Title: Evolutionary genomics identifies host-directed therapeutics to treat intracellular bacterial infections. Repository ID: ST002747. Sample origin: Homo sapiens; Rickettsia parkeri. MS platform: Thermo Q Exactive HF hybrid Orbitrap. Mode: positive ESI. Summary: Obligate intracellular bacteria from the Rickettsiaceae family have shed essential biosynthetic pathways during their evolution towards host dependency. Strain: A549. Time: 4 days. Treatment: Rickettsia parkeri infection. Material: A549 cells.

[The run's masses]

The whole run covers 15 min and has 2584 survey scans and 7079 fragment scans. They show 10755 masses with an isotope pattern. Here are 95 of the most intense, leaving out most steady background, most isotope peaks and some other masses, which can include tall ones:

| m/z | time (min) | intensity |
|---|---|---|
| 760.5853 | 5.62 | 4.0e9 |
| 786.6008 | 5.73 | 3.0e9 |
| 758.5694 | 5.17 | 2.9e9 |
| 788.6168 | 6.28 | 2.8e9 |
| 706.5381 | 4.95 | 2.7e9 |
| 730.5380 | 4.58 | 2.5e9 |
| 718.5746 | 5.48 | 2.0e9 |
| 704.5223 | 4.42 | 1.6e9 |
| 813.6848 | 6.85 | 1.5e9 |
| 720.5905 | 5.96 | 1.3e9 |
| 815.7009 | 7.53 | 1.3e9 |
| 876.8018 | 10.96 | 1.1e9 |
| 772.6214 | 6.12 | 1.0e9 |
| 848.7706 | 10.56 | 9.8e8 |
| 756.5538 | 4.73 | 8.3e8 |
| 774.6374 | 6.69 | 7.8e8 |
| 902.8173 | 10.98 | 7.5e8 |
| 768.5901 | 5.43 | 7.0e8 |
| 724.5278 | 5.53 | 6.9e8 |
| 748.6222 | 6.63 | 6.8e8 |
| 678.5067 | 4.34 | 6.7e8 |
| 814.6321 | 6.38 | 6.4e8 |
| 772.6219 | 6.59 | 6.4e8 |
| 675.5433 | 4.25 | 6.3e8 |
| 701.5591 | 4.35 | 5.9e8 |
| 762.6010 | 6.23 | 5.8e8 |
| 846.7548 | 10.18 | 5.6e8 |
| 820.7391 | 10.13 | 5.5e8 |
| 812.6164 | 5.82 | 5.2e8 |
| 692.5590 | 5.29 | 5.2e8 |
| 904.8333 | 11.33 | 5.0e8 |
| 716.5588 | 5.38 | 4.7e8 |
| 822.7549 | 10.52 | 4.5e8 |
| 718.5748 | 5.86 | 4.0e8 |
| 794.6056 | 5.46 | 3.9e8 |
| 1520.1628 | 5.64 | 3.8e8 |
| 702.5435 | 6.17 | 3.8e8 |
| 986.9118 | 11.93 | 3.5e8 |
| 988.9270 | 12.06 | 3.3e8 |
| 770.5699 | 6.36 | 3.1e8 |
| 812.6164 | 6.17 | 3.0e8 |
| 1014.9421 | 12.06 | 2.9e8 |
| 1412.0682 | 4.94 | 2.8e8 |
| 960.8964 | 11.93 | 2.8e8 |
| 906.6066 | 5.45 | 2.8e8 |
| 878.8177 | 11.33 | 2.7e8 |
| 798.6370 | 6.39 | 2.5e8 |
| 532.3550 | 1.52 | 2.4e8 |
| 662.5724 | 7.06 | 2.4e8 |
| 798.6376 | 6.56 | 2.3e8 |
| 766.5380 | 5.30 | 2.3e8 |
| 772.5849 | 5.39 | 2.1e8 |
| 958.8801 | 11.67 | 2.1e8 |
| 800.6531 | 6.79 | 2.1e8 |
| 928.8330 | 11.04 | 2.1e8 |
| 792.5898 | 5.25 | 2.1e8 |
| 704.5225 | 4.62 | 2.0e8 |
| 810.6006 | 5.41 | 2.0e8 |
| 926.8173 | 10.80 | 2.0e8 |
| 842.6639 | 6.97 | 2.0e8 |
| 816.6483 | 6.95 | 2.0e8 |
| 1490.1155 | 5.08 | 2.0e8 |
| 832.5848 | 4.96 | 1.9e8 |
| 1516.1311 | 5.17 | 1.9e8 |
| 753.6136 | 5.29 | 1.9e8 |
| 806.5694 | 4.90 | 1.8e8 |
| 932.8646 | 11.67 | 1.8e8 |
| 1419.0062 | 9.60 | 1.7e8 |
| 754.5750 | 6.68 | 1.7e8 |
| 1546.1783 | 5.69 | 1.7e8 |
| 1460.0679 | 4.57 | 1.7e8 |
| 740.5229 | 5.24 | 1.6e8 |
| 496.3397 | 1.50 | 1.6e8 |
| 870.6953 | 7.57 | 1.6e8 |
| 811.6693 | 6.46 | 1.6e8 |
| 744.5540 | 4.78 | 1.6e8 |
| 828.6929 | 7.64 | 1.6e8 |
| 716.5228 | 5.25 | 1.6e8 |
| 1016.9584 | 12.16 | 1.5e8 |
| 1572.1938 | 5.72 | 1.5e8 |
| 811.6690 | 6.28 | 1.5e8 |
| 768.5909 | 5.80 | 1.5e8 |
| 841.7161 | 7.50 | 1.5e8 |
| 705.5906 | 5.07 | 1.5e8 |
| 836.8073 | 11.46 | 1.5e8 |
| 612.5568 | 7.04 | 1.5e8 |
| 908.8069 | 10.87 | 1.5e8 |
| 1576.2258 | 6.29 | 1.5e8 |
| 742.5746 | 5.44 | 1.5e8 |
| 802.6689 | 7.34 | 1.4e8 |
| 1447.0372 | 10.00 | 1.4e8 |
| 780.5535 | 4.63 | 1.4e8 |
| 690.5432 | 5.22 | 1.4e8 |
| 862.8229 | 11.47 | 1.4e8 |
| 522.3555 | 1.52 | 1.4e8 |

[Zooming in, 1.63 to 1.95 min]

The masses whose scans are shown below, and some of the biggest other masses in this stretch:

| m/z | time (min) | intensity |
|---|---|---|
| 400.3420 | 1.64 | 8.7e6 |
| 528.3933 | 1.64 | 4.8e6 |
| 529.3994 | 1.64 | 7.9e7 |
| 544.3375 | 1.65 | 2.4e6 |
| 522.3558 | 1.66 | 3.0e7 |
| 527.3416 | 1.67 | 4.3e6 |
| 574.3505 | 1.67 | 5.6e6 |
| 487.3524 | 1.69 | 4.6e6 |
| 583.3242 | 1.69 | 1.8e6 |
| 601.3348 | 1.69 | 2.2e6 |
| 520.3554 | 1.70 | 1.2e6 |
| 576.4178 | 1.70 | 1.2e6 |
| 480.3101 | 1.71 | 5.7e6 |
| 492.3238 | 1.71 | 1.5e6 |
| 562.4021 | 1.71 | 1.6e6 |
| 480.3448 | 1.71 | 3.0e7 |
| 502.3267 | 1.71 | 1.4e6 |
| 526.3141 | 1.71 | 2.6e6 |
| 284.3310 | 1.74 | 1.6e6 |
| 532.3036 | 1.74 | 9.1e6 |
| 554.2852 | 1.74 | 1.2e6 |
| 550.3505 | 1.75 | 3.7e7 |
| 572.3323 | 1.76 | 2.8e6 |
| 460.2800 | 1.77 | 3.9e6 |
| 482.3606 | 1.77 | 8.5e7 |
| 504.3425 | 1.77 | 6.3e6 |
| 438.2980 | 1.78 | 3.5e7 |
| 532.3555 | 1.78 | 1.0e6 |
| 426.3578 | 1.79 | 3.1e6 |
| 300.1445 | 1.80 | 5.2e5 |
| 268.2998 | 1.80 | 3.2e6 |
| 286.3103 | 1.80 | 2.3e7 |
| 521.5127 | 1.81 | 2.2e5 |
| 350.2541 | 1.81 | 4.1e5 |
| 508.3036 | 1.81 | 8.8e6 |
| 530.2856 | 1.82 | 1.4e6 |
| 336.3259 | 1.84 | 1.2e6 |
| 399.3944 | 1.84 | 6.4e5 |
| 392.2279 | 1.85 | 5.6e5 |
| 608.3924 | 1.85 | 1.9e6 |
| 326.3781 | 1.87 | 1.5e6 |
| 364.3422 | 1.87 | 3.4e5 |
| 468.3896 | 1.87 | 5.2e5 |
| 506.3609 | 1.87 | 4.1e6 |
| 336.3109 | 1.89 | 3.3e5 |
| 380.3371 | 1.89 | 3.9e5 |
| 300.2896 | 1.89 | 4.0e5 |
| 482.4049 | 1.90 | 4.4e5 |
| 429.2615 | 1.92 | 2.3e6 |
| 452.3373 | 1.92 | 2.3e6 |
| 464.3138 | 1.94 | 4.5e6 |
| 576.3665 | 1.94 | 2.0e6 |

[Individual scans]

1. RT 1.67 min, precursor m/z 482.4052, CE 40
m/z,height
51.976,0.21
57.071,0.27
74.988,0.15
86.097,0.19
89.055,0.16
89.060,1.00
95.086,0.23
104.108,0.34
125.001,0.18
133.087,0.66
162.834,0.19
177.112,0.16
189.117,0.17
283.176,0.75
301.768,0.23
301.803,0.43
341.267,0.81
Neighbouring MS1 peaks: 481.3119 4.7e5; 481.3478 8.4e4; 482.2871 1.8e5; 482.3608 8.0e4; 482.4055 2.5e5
The ion is C25H56NO7+. This scan alone may not settle the call. The spectrum may be mixed.

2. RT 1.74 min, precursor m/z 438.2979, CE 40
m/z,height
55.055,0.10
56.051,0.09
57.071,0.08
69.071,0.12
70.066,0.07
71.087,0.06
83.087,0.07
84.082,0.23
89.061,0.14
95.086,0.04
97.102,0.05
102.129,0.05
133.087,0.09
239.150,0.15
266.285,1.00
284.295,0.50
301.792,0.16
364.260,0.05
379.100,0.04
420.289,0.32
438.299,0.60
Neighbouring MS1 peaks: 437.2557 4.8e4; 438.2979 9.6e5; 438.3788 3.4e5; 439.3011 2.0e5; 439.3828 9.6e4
The ion is C21H45NO6P+.

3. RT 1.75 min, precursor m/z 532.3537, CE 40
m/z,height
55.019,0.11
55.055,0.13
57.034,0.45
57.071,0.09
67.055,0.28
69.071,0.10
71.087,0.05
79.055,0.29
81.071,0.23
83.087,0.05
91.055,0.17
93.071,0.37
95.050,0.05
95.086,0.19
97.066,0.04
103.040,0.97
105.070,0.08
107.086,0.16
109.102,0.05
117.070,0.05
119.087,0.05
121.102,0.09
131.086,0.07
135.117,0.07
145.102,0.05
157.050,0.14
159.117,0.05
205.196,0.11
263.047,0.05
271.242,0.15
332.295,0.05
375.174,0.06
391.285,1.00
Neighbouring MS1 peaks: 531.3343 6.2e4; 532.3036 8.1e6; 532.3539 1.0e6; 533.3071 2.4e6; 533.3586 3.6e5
Low-mass fragments fit 131.086 C10H11+, 121.102 C9H13+, 117.070 C9H9+, 109.102 C8H13+, 107.086 C8H11+, 105.070 C8H9+, 103.040 C4H7O3+, 95.086 C7H11+, 93.071 C7H9+, 91.055 C7H7+, 83.087 C6H11+, 81.071 C6H9+, 79.055 C6H7+, 69.071 C5H9+, 67.055 C5H7+. Possible markers: 91.055 (benzyl or tropylium). The spectrum may be mixed.

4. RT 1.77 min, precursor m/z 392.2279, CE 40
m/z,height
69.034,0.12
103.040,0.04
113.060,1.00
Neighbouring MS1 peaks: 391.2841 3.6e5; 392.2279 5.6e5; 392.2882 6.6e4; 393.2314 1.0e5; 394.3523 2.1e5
Tentatively C=C(C)C(=O)OCCOCCOCCOCCOCCOC(=O)C(=C)C or a related isomer (C18H30O8, [M+NH4]+). (p = 0.52).
Chance of each structure for C18H30O8 [M+NH4]+: C=C(C)C(=O)OCCOCCOCCOCCOCCOC(=O)C(=C)C 0.37; not listed 0.63
Peak formulas, by exact mass: 69.034: C4H5O+; 103.040: C4H7O3+; 113.060: C6H9O2+

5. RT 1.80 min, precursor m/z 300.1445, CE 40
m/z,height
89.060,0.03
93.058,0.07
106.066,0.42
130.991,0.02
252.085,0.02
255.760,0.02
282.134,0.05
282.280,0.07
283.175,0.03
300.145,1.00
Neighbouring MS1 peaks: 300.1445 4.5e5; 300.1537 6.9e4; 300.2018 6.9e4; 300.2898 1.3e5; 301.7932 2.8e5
Ranked ion formulas (unconfirmed): C14H22NO6+, score 0.86. Top candidate: [M+H]+ of C14H21NO6. Under C14H22NO6+: fragment formulas: 282.134 C14H20NO5+, 106.066 C7H8N+, 89.060 C4H9O2+.

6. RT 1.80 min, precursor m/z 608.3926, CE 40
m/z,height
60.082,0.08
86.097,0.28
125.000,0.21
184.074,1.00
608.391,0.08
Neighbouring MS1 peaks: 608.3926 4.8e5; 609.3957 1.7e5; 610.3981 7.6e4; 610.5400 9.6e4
A weak lead: PC 22:1;O, C30H58NO9P, [M+H]+. (p = 0.80).
Peak formulas, by exact mass: 60.082: C3H10N+; 86.097: C5H12N+; 125.000: C2H6O4P+; 184.074: C5H15NO4P+; 608.391: precursor

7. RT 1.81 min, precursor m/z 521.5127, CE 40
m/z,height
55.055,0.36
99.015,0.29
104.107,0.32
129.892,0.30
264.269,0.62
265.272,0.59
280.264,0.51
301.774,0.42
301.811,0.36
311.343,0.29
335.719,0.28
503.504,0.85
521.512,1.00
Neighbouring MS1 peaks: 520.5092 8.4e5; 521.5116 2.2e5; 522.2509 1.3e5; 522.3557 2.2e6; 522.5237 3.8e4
The ion is C34H66NO2+. What was isolated is the M+1 isotope of that ion.

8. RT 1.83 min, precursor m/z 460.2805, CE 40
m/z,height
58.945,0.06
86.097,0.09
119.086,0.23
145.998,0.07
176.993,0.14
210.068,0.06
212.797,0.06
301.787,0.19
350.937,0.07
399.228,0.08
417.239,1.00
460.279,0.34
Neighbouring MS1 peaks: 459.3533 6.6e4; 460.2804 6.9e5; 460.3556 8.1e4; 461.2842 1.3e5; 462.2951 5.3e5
The ion is C21H44NNaO6P+.

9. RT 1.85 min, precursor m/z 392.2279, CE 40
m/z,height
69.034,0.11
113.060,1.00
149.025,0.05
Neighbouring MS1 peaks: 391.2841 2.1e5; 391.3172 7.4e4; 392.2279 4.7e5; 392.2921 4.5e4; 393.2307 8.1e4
Tentatively C=C(C)C(=O)OCCOCCOCCOCCOCCOC(=O)C(=C)C or a related isomer (C18H30O8, [M+NH4]+). (p = 0.52).
Chance of each structure for C18H30O8 [M+NH4]+: C=C(C)C(=O)OCCOCCOCCOCCOCCOC(=O)C(=C)C 0.37; not listed 0.63
Peak formulas, by exact mass: 69.034: C4H5O+; 113.060: C6H9O2+; 149.025: C8H5O3+

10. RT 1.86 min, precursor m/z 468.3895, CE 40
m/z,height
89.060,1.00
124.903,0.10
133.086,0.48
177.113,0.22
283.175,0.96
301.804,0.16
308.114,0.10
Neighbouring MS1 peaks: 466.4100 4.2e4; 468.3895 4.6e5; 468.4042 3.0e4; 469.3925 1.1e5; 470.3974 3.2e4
Ion C24H54NO7+, likely [M+NH4]+ of C24H50O7; structure open. (p = 0.88). Likely class: Organooxygen compounds.
Chance of each structure for C24H50O7 [M+NH4]+: Hexaethylene glycol monododecyl ether, CCCCCCCCCCCCOCCOCCOCCOCCOCCOCCO 0.09; CCCCCCCCCCC(C)OCCOCCOCCOCCOCCOCCO (in silico) 0.05; CCCCCCCC(CCCC)OCCOCCOCCOCCOCCOCCO 0.04; not listed 0.82

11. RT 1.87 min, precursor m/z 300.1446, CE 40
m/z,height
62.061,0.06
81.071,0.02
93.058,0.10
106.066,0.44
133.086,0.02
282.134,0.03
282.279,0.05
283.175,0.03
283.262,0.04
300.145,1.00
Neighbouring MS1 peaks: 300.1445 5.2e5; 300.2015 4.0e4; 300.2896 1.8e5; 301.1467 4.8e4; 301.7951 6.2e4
Ranked ion formulas (unconfirmed): C14H22NO6+, score 0.89. Top candidate: [M+H]+ of C14H21NO6. Under C14H22NO6+: fragments: 133.086 C6H13O3+, 106.066 C7H8N+, 81.071 C6H9+, 62.061 C2H8NO+.

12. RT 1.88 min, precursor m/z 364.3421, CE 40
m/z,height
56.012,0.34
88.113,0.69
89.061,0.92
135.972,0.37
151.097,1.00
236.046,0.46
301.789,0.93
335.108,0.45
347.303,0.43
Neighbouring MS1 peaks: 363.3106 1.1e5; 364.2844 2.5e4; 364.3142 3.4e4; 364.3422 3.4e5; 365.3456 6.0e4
Ion formula probably C20H46NO4+. (p = 0.59).
Peak formulas, by exact mass: 151.097: C6H15O4+

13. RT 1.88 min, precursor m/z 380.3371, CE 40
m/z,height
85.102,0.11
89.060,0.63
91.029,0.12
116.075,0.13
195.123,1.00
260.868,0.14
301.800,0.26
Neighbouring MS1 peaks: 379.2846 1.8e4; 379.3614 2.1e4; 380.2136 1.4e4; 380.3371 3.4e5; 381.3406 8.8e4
Tentatively 3,6,9,12-Tetraoxatetracosan-1-ol, CCCCCCCCCCCCOCCOCCOCCOCCO or a related isomer (C20H42O5, [M+NH4]+). (p = 0.52). Likely class: Organooxygen compounds.
Peak formulas, by exact mass: 85.102: C6H13+; 195.123: C8H19O5+ (C12H27N lost)

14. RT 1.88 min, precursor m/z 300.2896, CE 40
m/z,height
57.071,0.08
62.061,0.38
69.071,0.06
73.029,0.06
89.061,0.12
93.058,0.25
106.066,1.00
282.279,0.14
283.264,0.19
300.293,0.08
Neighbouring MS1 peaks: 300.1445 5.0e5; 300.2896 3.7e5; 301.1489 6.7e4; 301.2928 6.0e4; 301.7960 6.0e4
The ion is C18H38NO2+. The spectrum may be mixed.

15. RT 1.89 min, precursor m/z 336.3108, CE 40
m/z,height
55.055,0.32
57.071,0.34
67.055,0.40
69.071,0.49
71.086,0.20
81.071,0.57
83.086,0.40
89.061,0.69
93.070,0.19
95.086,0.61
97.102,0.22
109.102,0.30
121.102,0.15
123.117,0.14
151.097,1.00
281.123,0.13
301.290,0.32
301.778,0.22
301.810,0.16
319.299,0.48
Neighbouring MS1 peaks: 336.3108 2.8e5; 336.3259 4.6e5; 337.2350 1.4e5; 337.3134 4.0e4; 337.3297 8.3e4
Tentatively Triethylene Glycol Monododecyl Ether, CCCCCCCCCCCCOCCOCCOCCO or a related isomer (C18H38O4, [M+NH4]+). (p = 0.70) The spectrum may be mixed.
Chance of each structure for C18H38O4 [M+NH4]+: Triethylene Glycol Monododecyl Ether, CCCCCCCCCCCCOCCOCCOCCO 0.43; not listed 0.57
Peak formulas, by exact mass: 55.055: C4H7+; 57.071: C4H9+; 67.055: C5H7+; 69.071: C5H9+; 71.086: C5H11+; 81.071: C6H9+; 83.086: C6H11+; 93.070: C7H9+; 95.086: C7H11+; 97.102: C7H13+; 109.102: C8H13+; 121.102: C9H13+; 123.117: C9H15+; 151.097: C6H15O4+ (C12H27N lost)

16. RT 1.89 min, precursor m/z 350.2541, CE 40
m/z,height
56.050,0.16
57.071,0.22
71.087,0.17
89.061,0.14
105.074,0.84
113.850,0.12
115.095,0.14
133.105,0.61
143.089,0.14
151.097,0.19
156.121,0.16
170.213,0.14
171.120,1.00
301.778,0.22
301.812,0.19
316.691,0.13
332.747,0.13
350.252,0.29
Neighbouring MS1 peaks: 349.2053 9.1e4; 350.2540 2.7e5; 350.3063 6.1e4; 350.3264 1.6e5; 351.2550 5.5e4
Low-mass fragments fit 89.061 C4H9O2+, 56.050 C3H6N+.

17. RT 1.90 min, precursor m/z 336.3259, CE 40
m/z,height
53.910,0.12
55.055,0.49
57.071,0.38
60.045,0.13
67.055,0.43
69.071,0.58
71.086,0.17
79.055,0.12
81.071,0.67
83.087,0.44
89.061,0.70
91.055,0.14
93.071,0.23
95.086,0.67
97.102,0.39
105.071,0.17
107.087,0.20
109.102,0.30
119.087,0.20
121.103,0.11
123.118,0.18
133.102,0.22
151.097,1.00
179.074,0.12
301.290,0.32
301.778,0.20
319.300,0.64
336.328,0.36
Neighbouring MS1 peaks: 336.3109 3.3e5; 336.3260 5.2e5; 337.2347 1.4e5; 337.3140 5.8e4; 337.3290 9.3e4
The ion is C22H42NO+. This scan alone may not settle the call. (p = 0.97).
Peak formulas, by exact mass: 55.055: C4H7+; 57.071: C4H9+; 60.045: C2H6NO+; 67.055: C5H7+; 69.071: C5H9+; 71.086: C5H11+; 79.055: C6H7+; 81.071: C6H9+; 83.087: C6H11+; 91.055: C7H7+; 93.071: C7H9+; 95.086: C7H11+; 97.102: C7H13+; 105.071: C8H9+; 107.087: C8H11+; 109.102: C8H13+; 119.087: C9H11+; 121.103: C9H13+; 123.118: C9H15+; 133.102: C10H13+; 301.290: C22H37+ (H2O + NH3 lost); 336.328: precursor

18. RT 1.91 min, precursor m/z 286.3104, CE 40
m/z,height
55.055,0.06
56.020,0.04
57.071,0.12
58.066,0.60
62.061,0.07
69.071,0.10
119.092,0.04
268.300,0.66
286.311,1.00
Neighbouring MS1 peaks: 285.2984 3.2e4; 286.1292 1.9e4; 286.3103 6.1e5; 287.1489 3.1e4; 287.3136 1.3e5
Ion C18H40NO+, likely [M+H]+ of C18H39NO; structure open. (p = 0.93).
Peak formulas, by exact mass: 55.055: C4H7+; 57.071: C4H9+; 58.066: C3H8N+; 62.061: C2H8NO+; 69.071: C5H9+; 286.311: precursor

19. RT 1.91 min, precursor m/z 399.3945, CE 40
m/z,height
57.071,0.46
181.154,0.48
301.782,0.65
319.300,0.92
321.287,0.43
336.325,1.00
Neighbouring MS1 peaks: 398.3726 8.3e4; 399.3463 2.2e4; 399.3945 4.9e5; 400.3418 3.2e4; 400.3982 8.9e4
Ion formula probably C24H51N2O2+. This scan alone may not settle the call. Much of the strong signal is not assigned to this ion.

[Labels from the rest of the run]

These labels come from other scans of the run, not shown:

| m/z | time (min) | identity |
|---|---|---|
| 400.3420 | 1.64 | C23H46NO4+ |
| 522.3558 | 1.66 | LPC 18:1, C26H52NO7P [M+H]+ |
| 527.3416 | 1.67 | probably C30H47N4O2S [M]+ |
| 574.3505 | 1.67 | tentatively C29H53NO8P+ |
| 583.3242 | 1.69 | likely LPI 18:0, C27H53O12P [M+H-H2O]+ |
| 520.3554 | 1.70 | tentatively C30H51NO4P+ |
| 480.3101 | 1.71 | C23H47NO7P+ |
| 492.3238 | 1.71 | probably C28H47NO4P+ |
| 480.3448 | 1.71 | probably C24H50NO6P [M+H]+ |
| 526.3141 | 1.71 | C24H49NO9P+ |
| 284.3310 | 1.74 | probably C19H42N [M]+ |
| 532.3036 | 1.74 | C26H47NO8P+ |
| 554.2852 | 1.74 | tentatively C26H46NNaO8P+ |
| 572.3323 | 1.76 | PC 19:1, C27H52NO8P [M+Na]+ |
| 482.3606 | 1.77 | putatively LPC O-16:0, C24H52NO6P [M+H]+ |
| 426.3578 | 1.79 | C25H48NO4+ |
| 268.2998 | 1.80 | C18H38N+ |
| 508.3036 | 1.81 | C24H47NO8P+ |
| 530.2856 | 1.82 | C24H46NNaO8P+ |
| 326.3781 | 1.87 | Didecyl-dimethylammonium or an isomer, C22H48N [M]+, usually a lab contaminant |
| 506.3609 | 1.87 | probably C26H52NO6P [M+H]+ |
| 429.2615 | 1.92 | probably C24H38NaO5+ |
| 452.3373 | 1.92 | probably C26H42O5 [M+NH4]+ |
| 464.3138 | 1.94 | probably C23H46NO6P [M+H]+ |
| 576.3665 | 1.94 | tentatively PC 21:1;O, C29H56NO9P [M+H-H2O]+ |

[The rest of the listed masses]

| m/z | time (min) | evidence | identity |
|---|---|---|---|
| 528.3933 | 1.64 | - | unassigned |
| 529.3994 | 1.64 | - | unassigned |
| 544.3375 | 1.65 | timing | probably [M+Na]+ of the molecule that gives 522.3558 (LPC 18:1) |
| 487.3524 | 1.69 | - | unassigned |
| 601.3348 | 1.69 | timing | probably [M+H]+ of the molecule that gives 583.3242 (likely LPI 18:0) |
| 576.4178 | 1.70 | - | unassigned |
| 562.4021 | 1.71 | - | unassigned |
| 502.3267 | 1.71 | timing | probably [M+Na]+ of the molecule that gives 480.3448 (C24H50NO6P) |
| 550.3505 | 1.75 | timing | probably [M+H]+ of the molecule that gives 572.3323 (PC 19:1) |
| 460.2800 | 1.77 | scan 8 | probably C21H44NNaO6P+ |
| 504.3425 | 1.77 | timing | probably [M+Na]+ of the molecule that gives 482.3606 (putatively LPC O-16:0) |
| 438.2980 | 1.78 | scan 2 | probably C21H45NO6P+ |
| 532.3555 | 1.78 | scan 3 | unassigned |
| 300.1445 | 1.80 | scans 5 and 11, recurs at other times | unassigned (perhaps background, or a peak's tail) |
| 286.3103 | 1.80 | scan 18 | probably C18H39NO [M+H]+ |
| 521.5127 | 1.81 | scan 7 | perhaps an isotope peak of C34H66NO2+ |
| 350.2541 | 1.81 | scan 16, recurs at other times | unassigned (perhaps background, or a peak's tail) |
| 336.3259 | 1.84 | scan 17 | probably C22H42NO+ |
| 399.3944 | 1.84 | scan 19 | tentatively C24H51N2O2+ (the spectrum may be mixed) |
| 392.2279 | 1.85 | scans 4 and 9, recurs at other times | tentatively C=C(C)C(=O)OCCOCCOCCOCCOCCOC(=O)C(=C)C or an isomer, C18H30O8 [M+NH4]+, usually a lab contaminant (perhaps background, or a peak's tail) |
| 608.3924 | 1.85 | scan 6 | tentatively PC 22:1;O, C30H58NO9P [M+H]+ |
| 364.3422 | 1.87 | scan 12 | tentatively C20H46NO4+ |
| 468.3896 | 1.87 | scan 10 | probably C24H50O7 [M+NH4]+ |
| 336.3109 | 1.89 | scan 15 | tentatively Triethylene Glycol Monododecyl Ether or an isomer, C18H38O4 [M+NH4]+ (the spectrum may be mixed), usually a lab contaminant |
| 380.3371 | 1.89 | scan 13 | tentatively 3,6,9,12-Tetraoxatetracosan-1-ol or an isomer, C20H42O5 [M+NH4]+, usually a lab contaminant |
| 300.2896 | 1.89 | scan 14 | probably C18H38NO2+ (the spectrum may be mixed) |
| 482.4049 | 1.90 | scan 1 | probably C25H56NO7+ (the spectrum may be mixed) |

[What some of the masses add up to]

- At 1.66 min, 2 masses probably come from one molecule, LPC 18:1 (C26H52NO7P): 522.3558 [M+H]+ and 544.3375 [M+Na]+.
- At 1.69 min, 2 masses probably come from one molecule, likely LPI 18:0 (C27H53O12P): 583.3242 [M+H-H2O]+ and 601.3348 [M+H]+.
- At 1.71 min, 2 masses probably come from one molecule, C24H50NO6P: 480.3448 [M+H]+ and 502.3267 [M+Na]+.
- At 1.76 min, 2 masses probably come from one molecule, PC 19:1 (C27H52NO8P): 572.3323 [M+Na]+ and 550.3505 [M+H]+.
- At 1.77 min, 2 masses probably come from one molecule, putatively LPC O-16:0 (C24H52NO6P): 482.3606 [M+H]+ and 504.3425 [M+Na]+.